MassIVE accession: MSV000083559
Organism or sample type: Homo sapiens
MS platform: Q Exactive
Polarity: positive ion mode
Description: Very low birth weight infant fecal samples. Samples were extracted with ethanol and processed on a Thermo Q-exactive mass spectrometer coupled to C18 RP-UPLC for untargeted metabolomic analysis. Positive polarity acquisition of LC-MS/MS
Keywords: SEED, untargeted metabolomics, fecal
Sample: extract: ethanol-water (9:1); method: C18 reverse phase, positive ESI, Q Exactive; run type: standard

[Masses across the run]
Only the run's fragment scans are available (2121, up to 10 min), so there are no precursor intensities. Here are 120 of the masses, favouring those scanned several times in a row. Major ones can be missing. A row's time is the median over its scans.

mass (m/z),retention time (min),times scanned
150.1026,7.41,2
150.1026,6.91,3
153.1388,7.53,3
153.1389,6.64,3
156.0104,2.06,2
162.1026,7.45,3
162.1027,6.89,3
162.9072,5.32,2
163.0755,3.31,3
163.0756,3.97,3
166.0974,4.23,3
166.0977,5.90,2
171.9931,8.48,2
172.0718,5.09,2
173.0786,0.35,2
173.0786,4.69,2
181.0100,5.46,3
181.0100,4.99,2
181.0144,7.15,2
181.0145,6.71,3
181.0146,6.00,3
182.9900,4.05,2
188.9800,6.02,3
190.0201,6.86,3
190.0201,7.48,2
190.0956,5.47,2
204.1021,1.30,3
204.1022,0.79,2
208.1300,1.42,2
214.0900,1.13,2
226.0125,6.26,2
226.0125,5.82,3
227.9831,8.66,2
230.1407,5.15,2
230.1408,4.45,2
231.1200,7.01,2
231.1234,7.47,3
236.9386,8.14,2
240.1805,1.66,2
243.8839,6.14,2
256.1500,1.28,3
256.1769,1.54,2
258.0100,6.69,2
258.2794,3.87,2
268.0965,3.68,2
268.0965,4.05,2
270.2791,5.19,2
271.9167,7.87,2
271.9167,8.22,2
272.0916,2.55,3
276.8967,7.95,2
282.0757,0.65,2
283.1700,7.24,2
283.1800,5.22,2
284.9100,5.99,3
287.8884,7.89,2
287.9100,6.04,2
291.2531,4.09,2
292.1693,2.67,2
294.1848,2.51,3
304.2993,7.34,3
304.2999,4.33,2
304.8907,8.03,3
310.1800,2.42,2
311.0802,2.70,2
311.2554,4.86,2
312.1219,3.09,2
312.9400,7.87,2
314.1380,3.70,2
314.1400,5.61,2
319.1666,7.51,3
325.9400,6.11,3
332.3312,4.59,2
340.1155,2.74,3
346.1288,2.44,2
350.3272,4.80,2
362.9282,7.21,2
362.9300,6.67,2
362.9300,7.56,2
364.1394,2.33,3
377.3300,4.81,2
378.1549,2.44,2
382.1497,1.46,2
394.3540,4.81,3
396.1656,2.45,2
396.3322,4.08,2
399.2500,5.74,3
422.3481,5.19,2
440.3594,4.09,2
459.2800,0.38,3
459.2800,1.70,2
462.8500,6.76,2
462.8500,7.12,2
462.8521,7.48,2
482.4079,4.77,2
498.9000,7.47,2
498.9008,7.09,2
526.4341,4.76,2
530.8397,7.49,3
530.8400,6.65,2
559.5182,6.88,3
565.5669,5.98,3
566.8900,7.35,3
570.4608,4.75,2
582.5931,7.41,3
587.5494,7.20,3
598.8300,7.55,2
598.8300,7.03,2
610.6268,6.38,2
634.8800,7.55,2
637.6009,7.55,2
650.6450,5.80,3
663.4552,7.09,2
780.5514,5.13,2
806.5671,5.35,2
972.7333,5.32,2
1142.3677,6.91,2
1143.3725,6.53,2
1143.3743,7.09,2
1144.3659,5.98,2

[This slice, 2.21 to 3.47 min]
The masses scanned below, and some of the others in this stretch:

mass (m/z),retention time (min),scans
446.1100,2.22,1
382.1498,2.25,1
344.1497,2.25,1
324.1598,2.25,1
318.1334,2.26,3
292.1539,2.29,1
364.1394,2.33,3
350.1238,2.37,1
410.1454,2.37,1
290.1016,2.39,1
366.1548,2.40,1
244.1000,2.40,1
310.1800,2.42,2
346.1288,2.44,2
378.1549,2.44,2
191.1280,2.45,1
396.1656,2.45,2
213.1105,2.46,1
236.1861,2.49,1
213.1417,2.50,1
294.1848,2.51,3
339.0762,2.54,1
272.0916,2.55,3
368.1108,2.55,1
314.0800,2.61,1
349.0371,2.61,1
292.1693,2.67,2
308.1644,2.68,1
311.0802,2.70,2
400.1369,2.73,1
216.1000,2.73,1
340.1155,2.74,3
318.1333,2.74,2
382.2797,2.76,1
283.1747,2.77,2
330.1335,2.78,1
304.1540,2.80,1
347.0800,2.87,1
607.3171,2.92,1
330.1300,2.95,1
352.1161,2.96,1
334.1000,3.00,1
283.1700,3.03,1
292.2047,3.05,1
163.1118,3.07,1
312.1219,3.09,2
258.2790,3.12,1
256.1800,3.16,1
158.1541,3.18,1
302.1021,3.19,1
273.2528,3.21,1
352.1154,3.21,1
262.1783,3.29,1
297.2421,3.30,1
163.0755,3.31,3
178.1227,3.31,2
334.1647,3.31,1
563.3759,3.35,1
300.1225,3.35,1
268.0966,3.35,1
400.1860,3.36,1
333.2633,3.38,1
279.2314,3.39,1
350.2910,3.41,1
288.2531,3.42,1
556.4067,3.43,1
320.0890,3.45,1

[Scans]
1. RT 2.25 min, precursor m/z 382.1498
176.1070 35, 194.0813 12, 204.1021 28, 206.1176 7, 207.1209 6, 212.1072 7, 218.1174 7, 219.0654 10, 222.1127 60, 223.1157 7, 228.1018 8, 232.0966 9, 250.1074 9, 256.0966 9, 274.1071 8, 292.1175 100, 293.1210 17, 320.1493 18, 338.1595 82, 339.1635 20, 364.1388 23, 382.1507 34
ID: Ion formula C18H24NO8+; adduct and structure open. Confidence 0.92.
Assigned peaks:
  176.1070 C11H14NO+
  194.0813 C10H12NO3+
  204.1021 C12H14NO2+
  206.1176 C12H16NO2+
  212.1072 C14H14NO+
  218.1174 C13H16NO2+
  219.0654 C12H11O4+
  222.1127 C12H16NO3+
  228.1018 C14H14NO2+
  232.0966 C13H14NO3+
  250.1074 C13H16NO4+
  256.0966 C15H14NO3+
  274.1071 C15H16NO4+
  292.1175 C15H18NO5+
  320.1493 C17H22NO5+
  338.1595 C17H24NO6+
  364.1388 C18H22NO7+
  382.1507 C18H24NO8+ (precursor)

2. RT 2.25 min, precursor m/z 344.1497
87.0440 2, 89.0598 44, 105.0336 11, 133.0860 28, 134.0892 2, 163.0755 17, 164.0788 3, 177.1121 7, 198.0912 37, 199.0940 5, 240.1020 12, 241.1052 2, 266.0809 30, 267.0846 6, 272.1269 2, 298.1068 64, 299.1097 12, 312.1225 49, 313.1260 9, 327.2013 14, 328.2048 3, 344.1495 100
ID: Likely formula C19H21NO5 ([M+H]+, ion C19H22NO5+). Confidence 0.93.
Assigned peaks:
  105.0336 C7H5O+
  163.0755 C10H11O2+
  198.0912 C13H12NO+
  240.1020 C15H14NO2+
  266.0809 C16H12NO3+
  298.1068 C17H16NO4+
  312.1225 C18H18NO4+
  344.1495 C19H22NO5+ (precursor)

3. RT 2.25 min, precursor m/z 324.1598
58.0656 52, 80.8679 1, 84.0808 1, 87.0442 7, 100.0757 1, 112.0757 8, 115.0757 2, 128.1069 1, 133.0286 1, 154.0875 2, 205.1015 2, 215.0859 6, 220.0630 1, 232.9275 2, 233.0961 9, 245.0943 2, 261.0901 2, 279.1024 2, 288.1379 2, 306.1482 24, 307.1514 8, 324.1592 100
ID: Likely formula C20H21NO3 ([M+H]+, ion C20H22NO3+). Confidence 0.90.
Assigned peaks:
  58.0656 C3H8N+
  87.0442 C4H7O2+
  112.0757 C6H10NO+
  205.1015 C16H13+
  215.0859 C17H11+
  233.0961 C17H13O+
  261.0901 C18H13O2+
  279.1024 C18H15O3+
  306.1482 C20H20NO2+
  324.1592 C20H22NO3+ (precursor)

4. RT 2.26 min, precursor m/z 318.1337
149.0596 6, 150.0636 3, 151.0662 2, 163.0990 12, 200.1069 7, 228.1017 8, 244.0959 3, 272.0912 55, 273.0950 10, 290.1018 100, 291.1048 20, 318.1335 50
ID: Likely formula C17H19NO5 ([M+H]+, ion C17H20NO5+). Confidence 0.88.
Assigned peaks:
  149.0596 C9H9O2+
  163.0990 C10H13NO+•
  200.1069 C13H14NO+
  228.1017 C14H14NO2+
  272.0912 C15H14NO4+
  290.1018 C15H16NO5+
  318.1335 C17H20NO5+ (precursor)

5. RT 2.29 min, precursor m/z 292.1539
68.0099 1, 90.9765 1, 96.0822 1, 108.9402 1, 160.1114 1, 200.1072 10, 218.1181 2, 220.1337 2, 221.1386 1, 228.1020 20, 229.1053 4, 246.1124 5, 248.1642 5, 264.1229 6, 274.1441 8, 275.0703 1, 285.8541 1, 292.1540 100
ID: Likely formula C16H21NO4 ([M+H]+, ion C16H22NO4+). Confidence 0.95.
Assigned peaks:
  160.1114 C11H14N+
  200.1072 C13H14NO+
  218.1181 C13H16NO2+
  220.1337 C13H18NO2+
  228.1020 C14H14NO2+
  246.1124 C14H16NO3+
  248.1642 C15H22NO2+
  264.1229 C14H18NO4+
  274.1441 C16H20NO3+
  292.1540 C16H22NO4+ (precursor)

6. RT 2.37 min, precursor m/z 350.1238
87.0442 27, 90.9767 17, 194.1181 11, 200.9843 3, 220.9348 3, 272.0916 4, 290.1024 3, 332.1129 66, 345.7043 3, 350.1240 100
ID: Formula only (level 4): ion C17H20NO7+; adduct uncertain.
Assigned peaks:
  87.0442 C4H7O2+
  194.1181 C11H16NO2+
  272.0916 C15H14NO4+
  290.1024 C15H16NO5+
  332.1129 C17H18NO6+
  350.1240 C17H20NO7+ (precursor)

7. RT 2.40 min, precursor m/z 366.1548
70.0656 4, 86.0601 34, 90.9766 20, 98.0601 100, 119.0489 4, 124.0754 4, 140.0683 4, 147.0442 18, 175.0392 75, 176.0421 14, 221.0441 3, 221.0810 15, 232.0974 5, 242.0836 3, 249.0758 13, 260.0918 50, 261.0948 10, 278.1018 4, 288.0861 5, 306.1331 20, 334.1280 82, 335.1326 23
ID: Likely formula C18H23NO7 ([M+H]+, ion C18H24NO7+). Confidence 0.93.
Assigned peaks:
  70.0656 C4H8N+
  86.0601 C4H8NO+
  98.0601 C5H8NO+
  124.0754 C7H10NO+
  147.0442 C9H7O2+
  175.0392 C10H7O3+
  221.0810 C12H13O4+
  232.0974 C13H14NO3+
  249.0758 C13H13O5+
  260.0918 C14H14NO4+
  288.0861 C15H14NO5+
  306.1331 C16H20NO5+
  334.1280 C17H20NO6+

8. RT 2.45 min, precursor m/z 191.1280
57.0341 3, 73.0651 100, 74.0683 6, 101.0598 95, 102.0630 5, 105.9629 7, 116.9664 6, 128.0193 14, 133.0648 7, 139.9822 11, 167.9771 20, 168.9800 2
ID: Likely formula C9H18O4 ([M+H]+, ion C9H19O4+). Confidence 0.93.
Assigned peaks:
  73.0651 C4H9O+
  101.0598 C5H9O2+
Ranked candidates for C9H18O4 [M+H]+:
  1-(1-methoxypropan-2-yloxy)propan-2-yl acetate, COCC(C)OCC(C)OC(C)=O (0.35)
  something else (0.65)

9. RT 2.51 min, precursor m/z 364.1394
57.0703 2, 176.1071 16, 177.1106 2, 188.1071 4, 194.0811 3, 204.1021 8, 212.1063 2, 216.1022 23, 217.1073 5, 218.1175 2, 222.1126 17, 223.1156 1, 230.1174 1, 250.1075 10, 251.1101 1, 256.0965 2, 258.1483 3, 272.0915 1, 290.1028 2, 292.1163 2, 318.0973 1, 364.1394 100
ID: Ion formula C18H22NO7+; adduct and structure open. Confidence 0.95.
Assigned peaks:
  57.0703 C4H9+
  176.1071 C11H14NO+
  188.1071 C12H14NO+
  194.0811 C10H12NO3+
  204.1021 C12H14NO2+
  212.1063 C14H14NO+
  216.1022 C13H14NO2+
  218.1175 C13H16NO2+
  222.1126 C12H16NO3+
  230.1174 C14H16NO2+
  250.1075 C13H16NO4+
  256.0965 C15H14NO3+
  258.1483 C16H20NO2+
  272.0915 C15H14NO4+
  290.1028 C15H16NO5+
  292.1163 C15H18NO5+
  318.0973 C16H16NO6+
  364.1394 C18H22NO7+ (precursor)

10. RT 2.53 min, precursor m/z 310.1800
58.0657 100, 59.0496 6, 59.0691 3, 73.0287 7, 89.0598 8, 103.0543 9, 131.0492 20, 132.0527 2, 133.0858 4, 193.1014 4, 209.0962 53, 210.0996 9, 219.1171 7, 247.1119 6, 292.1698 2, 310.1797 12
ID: Ion formula C20H24NO2+; adduct and structure open. Confidence 1.00.
Assigned peaks:
  58.0657 C3H8N+
  59.0496 C3H7O+
  73.0287 C3H5O2+
  103.0543 C8H7+
  131.0492 C9H7O+
  193.1014 C15H13+
  209.0962 C15H13O+
  219.1171 C17H15+
  247.1119 C18H15O+
  310.1797 C20H24NO2+ (precursor)

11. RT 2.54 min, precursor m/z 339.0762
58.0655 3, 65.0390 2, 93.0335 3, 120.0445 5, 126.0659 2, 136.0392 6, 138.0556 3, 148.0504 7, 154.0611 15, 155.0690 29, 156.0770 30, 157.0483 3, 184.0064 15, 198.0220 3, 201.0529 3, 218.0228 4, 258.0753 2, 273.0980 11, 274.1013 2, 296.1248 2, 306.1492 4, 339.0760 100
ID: Likely formula C13H14N4O5S ([M+H]+, ion C13H15N4O5S+). Confidence 1.00.
Assigned peaks:
  58.0655 C3H8N+
  65.0390 C5H5+
  93.0335 C6H5O+
  120.0445 C7H6NO+
  126.0659 C5H8N3O+
  136.0392 C7H6NO2+
  138.0556 C7H8NO2+
  148.0504 C7H6N3O+
  154.0611 C6H8N3O2+
  155.0690 C6H9N3O2+•
  156.0770 C6H10N3O2+
  184.0064 C7H6NO3S+
  198.0220 C8H8NO3S+
  218.0228 C6H8N3O4S+
  273.0980 C13H13N4O3+
  339.0760 C13H15N4O5S+ (precursor)
Ranked candidates for C13H14N4O5S [M+H]+:
  COc1cc(NS(=O)(=O)c2ccc(NC=O)cc2)nc(OC)n1 (0.49)
  COc1cc(OC)nc(NS(=O)(=O)c2ccc(NC=O)cc2)n1 (in silico) (0.06)
  something else (0.45)

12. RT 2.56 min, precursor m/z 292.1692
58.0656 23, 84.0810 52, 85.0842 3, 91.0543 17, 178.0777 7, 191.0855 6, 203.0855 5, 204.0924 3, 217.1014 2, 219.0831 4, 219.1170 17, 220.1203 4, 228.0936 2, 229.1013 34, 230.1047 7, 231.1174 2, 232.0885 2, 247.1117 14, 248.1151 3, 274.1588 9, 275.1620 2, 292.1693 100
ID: Likely formula C20H21NO ([M+H]+, ion C20H22NO+). Confidence 0.91.
Assigned peaks:
  58.0656 C3H8N+
  84.0810 C5H10N+
  91.0543 C7H7+
  178.0777 C14H10+•
  191.0855 C15H11+
  203.0855 C16H11+
  219.1170 C17H15+
  229.1013 C18H13+
  247.1117 C18H15O+
  274.1588 C20H20N+
  292.1693 C20H22NO+ (precursor)
Ranked candidates for C20H21NO [M+H]+:
  CN(C)CCC=C1c2ccccc2C2OC2c2ccccc21 (0.24)
  CN(C)CCC=C1c2ccccc2CC(=O)c2ccccc21 (in silico) (0.14)
  something else (0.62)

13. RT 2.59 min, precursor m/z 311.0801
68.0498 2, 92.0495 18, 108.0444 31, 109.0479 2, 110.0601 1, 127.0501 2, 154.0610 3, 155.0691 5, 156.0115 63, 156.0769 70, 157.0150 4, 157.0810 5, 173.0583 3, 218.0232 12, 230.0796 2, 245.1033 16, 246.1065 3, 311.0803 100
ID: Sulfadimethoxine, C12H14N4O4S, [M+H]+, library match (level 2). SMILES COc1cc(NS(=O)(=O)c2ccc(N)cc2)nc(OC)n1 Could also be Sulfadoxine (COc1ncnc(NS(=O)(=O)c2ccc(N)cc2)c1OC).
Assigned peaks:
  92.0495 C6H6N+
  108.0444 C6H6NO+
  110.0601 C6H8NO+
  127.0501 C5H7N2O2+
  154.0610 C6H8N3O2+
  156.0115 C6H6NO2S+
  156.0769 C6H10N3O2+
  218.0232 C6H8N3O4S+
  245.1033 C12H13N4O2+
  311.0803 C12H15N4O4S+ (precursor)

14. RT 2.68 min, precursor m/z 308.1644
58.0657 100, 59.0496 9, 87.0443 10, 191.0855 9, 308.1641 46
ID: Ion formula C20H22NO2+; adduct and structure open. Confidence 0.96.
Assigned peaks:
  58.0657 C3H8N+
  59.0496 C3H7O+
  87.0443 C4H7O2+
  191.0855 C15H11+
  308.1641 C20H22NO2+ (precursor)

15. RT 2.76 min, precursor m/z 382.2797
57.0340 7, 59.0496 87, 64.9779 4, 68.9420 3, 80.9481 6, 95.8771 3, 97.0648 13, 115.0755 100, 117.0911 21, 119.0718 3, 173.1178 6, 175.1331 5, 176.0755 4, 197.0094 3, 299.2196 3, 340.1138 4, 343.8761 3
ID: Likely formula C18H36O7 ([M+NH4]+, ion C18H40NO7+). Confidence 0.97. Class: Organooxygen compounds.
Assigned peaks:
  57.0340 C3H5O+
  59.0496 C3H7O+
  97.0648 C6H9O+
  115.0755 C6H11O2+
  117.0911 C6H13O2+
  173.1178 C9H17O3+
  175.1331 C9H19O3+

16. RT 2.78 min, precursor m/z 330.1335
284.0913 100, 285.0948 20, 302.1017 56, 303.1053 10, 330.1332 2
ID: Likely formula C18H19NO5 ([M+H]+, ion C18H20NO5+). Confidence 0.98.
Assigned peaks:
  284.0913 C16H14NO4+
  302.1017 C16H16NO5+
  330.1332 C18H20NO5+ (precursor)

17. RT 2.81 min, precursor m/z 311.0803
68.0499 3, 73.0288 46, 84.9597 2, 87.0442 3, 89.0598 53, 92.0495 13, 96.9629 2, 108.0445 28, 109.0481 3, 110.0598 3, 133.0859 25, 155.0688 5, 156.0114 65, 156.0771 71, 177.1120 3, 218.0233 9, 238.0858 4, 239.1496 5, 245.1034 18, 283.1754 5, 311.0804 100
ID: C12H14N4O4S, [M+H]+: Sulfadimethoxine or an isomer (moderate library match). COc1cc(NS(=O)(=O)c2ccc(N)cc2)nc(OC)n1 Alternative with the same formula: Sulfadoxine (COc1ncnc(NS(=O)(=O)c2ccc(N)cc2)c1OC).
Assigned peaks:
  92.0495 C6H6N+
  108.0445 C6H6NO+
  110.0598 C6H8NO+
  156.0114 C6H6NO2S+
  156.0771 C6H10N3O2+
  218.0233 C6H8N3O4S+
  245.1034 C12H13N4O2+
  311.0804 C12H15N4O4S+ (precursor)

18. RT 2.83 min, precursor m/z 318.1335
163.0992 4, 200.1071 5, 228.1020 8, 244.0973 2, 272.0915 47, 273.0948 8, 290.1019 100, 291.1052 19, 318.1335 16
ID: Likely formula C17H19NO5 ([M+H]+, ion C17H20NO5+). Confidence 0.88.
Assigned peaks:
  200.1071 C13H14NO+
  228.1020 C14H14NO2+
  272.0915 C15H14NO4+
  290.1019 C15H16NO5+
  318.1335 C17H20NO5+ (precursor)

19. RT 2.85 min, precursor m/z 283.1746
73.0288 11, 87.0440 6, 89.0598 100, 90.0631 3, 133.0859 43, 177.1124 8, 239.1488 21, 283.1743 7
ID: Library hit: Hexaethylene glycol; C12H26O7; [M+H]+; O(CCOCCO)CCOCCOCCOCCO.
Assigned peaks:
  87.0440 C4H7O2+
  89.0598 C4H9O2+ (piece *CCOCCO)
  133.0859 C6H13O3+ (piece *CCOCCOCCO)
  177.1124 C8H17O4+ (piece *CCOCCOCCOCCO)
  239.1488 C10H23O6+
  283.1743 C12H27O7+ (precursor)

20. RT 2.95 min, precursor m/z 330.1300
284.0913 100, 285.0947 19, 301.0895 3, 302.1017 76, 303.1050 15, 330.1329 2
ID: Formula candidates: C11H25NO8P+, score 0.14.

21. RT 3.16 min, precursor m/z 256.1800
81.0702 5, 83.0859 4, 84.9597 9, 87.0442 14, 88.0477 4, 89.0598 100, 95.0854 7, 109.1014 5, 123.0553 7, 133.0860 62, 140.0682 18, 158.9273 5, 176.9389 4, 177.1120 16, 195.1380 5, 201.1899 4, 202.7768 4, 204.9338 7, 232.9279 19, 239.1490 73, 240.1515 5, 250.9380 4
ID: Fragments with one fitting formula: 95.0854 C7H11+.

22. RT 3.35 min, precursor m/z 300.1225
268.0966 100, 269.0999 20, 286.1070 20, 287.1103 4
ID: Likely formula C17H17NO4 ([M+H]+, ion C17H18NO4+). Confidence 0.99.
Assigned peaks:
  268.0966 C16H14NO3+
  286.1070 C16H16NO4+
Ranked candidates for C17H17NO4 [M+H]+:
  COC(=O)c1cc2cc3c4c(c2oc1=O)CCCN4CCC3 (in silico) (0.20)
  something else (0.80)

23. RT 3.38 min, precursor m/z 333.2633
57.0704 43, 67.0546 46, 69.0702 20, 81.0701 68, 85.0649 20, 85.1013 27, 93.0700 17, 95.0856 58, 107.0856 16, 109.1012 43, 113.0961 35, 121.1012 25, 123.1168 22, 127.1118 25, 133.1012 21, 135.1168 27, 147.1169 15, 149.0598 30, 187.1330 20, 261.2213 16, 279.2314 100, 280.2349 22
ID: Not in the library, but it fragments like FA 18:1;O2 offset by +18.0106 = +H2O. That gives C18H37O5+. Probably water added: a hydrated form, or a less dehydrated ion of the same compound; the site is not known. The formula is firmer than the structure.
Assigned peaks:
  57.0704 C4H9+
  67.0546 C5H7+
  69.0702 C5H9+
  81.0701 C6H9+
  85.0649 C5H9O+
  85.1013 C6H13+
  93.0700 C7H9+
  95.0856 C7H11+
  107.0856 C8H11+
  109.1012 C8H13+
  113.0961 C7H13O+
  121.1012 C9H13+
  123.1168 C9H15+
  127.1118 C8H15O+
  133.1012 C10H13+
  135.1168 C10H15+
  147.1169 C11H15+
  187.1330 C10H19O3+
  261.2213 C18H29O+
  279.2314 C18H31O2+

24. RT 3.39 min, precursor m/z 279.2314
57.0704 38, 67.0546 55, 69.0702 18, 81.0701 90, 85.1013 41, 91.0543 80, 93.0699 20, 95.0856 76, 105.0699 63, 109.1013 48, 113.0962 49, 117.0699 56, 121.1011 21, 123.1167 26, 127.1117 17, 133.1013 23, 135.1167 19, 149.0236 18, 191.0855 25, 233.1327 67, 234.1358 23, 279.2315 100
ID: Formula only (level 4): ion C18H31O2+; adduct uncertain.
Assigned peaks:
  57.0704 C4H9+
  67.0546 C5H7+
  69.0702 C5H9+
  81.0701 C6H9+
  85.1013 C6H13+
  91.0543 C7H7+
  93.0699 C7H9+
  95.0856 C7H11+
  105.0699 C8H9+
  109.1013 C8H13+
  113.0962 C7H13O+
  117.0699 C9H9+
  121.1011 C9H13+
  123.1167 C9H15+
  127.1117 C8H15O+
  133.1013 C10H13+
  135.1167 C10H15+
  279.2315 C18H31O2+ (precursor)

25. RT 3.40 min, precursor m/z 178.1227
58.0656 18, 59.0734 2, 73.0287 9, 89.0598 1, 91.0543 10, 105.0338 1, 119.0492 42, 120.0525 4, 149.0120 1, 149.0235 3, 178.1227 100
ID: Ion formula C11H16NO+; adduct and structure open. Confidence 1.00. Class: Benzene and substituted derivatives.
Assigned peaks:
  58.0656 C3H8N+
  91.0543 C7H7+
  119.0492 C8H7O+
  178.1227 C11H16NO+ (precursor)
Ranked candidates for C11H16NO [M]+:
  (3-formylphenyl)methyl-trimethylazanium, C[N+](C)(C)Cc1cccc(C=O)c1 (0.34)
  (2-formylphenyl)methyl-trimethylazanium, C[N+](C)(C)Cc1ccccc1C=O (0.27)
  trimethyl(phenacyl)azanium, C[N+](C)(C)CC(=O)c1ccccc1 (0.16)
  (4-formylphenyl)methyl-trimethylazanium, C[N+](C)(C)Cc1ccc(C=O)cc1 (0.04)
  something else (0.19)

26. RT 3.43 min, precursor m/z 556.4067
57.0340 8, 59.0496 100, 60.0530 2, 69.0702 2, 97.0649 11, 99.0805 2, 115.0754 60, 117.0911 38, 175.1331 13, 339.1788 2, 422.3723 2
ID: Likely formula C27H54O10 ([M+NH4]+, ion C27H58NO10+). Confidence 0.95.
Assigned peaks:
  57.0340 C3H5O+
  59.0496 C3H7O+
  97.0649 C6H9O+
  115.0754 C6H11O2+
  117.0911 C6H13O2+
  175.1331 C9H19O3+
Ranked candidates for C27H54O10 [M+NH4]+:
  CC(O)COC(C)COC(C)COC(C)COC(C)COC(C)COC(C)COC(C)COCC1CO1 (in silico) (0.11)
  CC(CO)OCC(C)OCC(C)OCC(C)OCC(C)OCC(C)OCC(C)OCC(C)OCC1CO1 (in silico) (0.03)
  something else (0.86)

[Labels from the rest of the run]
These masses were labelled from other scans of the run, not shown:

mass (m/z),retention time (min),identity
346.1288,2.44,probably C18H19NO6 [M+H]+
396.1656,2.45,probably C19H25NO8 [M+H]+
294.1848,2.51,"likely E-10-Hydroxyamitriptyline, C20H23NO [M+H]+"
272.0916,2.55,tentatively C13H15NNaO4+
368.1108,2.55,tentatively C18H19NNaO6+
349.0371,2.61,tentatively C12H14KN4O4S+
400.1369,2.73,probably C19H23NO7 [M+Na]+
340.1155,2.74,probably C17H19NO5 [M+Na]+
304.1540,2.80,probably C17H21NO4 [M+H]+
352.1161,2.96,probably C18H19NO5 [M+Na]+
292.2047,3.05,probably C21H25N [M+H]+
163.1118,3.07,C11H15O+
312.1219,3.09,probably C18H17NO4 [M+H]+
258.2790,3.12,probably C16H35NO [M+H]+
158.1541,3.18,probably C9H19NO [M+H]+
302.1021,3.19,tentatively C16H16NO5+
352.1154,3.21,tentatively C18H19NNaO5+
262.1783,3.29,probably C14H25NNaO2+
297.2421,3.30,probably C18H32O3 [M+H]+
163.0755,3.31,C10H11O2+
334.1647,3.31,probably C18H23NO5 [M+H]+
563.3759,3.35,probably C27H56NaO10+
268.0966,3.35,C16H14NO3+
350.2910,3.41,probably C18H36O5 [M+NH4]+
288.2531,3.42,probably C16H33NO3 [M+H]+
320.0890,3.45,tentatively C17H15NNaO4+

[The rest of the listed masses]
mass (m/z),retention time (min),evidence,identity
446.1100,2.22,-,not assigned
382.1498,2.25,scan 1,C18H24NO8+
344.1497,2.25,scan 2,probably C19H21NO5 [M+H]+
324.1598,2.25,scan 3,probably C20H21NO3 [M+H]+
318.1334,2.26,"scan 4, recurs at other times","probably C17H19NO5 [M+H]+ (perhaps background, or a peak's tail)"
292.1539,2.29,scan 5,probably C16H21NO4 [M+H]+
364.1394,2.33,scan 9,C18H22NO7+
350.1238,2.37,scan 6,C17H20NO7+
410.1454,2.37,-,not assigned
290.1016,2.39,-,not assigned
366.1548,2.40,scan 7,probably C18H23NO7 [M+H]+
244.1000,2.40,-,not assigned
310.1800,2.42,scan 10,C20H24NO2+
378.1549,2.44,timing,probably [M+H-H2O]+ of the molecule that gives 396.1656 (C19H25NO8)
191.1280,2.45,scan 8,probably C9H18O4 [M+H]+
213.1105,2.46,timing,probably [M+Na]+ of the molecule that gives 191.1280 (C9H18O4)
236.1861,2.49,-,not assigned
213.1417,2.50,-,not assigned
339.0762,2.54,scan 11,probably C13H14N4O5S [M+H]+
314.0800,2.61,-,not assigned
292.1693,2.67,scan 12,probably C20H21NO [M+H]+
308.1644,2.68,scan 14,C20H22NO2+
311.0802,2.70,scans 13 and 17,"putatively Sulfadimethoxine or an isomer, C12H14N4O4S [M+H]+, often an added standard"
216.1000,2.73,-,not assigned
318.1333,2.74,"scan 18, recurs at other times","probably C17H19NO5 [M+H]+ (perhaps background, or a peak's tail)"
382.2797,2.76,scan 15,probably C18H36O7 [M+NH4]+
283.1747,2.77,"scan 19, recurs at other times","putatively Hexaethylene glycol, C12H26O7 [M+H]+, usually a lab contaminant (perhaps background, or a peak's tail)"
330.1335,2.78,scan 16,probably C18H19NO5 [M+H]+
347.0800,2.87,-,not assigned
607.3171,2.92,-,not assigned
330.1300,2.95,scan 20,not assigned
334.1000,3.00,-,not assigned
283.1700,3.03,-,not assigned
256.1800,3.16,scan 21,not assigned
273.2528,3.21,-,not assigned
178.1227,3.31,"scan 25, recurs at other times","C11H16NO+ (perhaps background, or a peak's tail)"
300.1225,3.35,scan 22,probably C17H17NO4 [M+H]+
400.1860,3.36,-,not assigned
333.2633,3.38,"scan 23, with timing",probably [M+H]+ of the molecule that gives 350.2910 (C18H36O5)
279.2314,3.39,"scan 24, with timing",probably [M+H-H2O]+ of the molecule that gives 297.2421 (C18H32O3)
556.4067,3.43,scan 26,probably C27H54O10 [M+NH4]+

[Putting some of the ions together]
- At 2.45 min, 2 masses probably come from one molecule, C9H18O4: 191.1280 [M+H]+ and 213.1105 [M+Na]+.
- At 2.45 min, 2 masses probably come from one molecule, C19H25NO8: 396.1656 [M+H]+ and 378.1549 [M+H-H2O]+.
- At 3.30 min, 2 masses probably come from one molecule, C18H32O3: 297.2421 [M+H]+ and 279.2314 [M+H-H2O]+.
- At 3.41 min, 2 masses probably come from one molecule, C18H36O5: 350.2910 [M+NH4]+ and 333.2633 [M+H]+.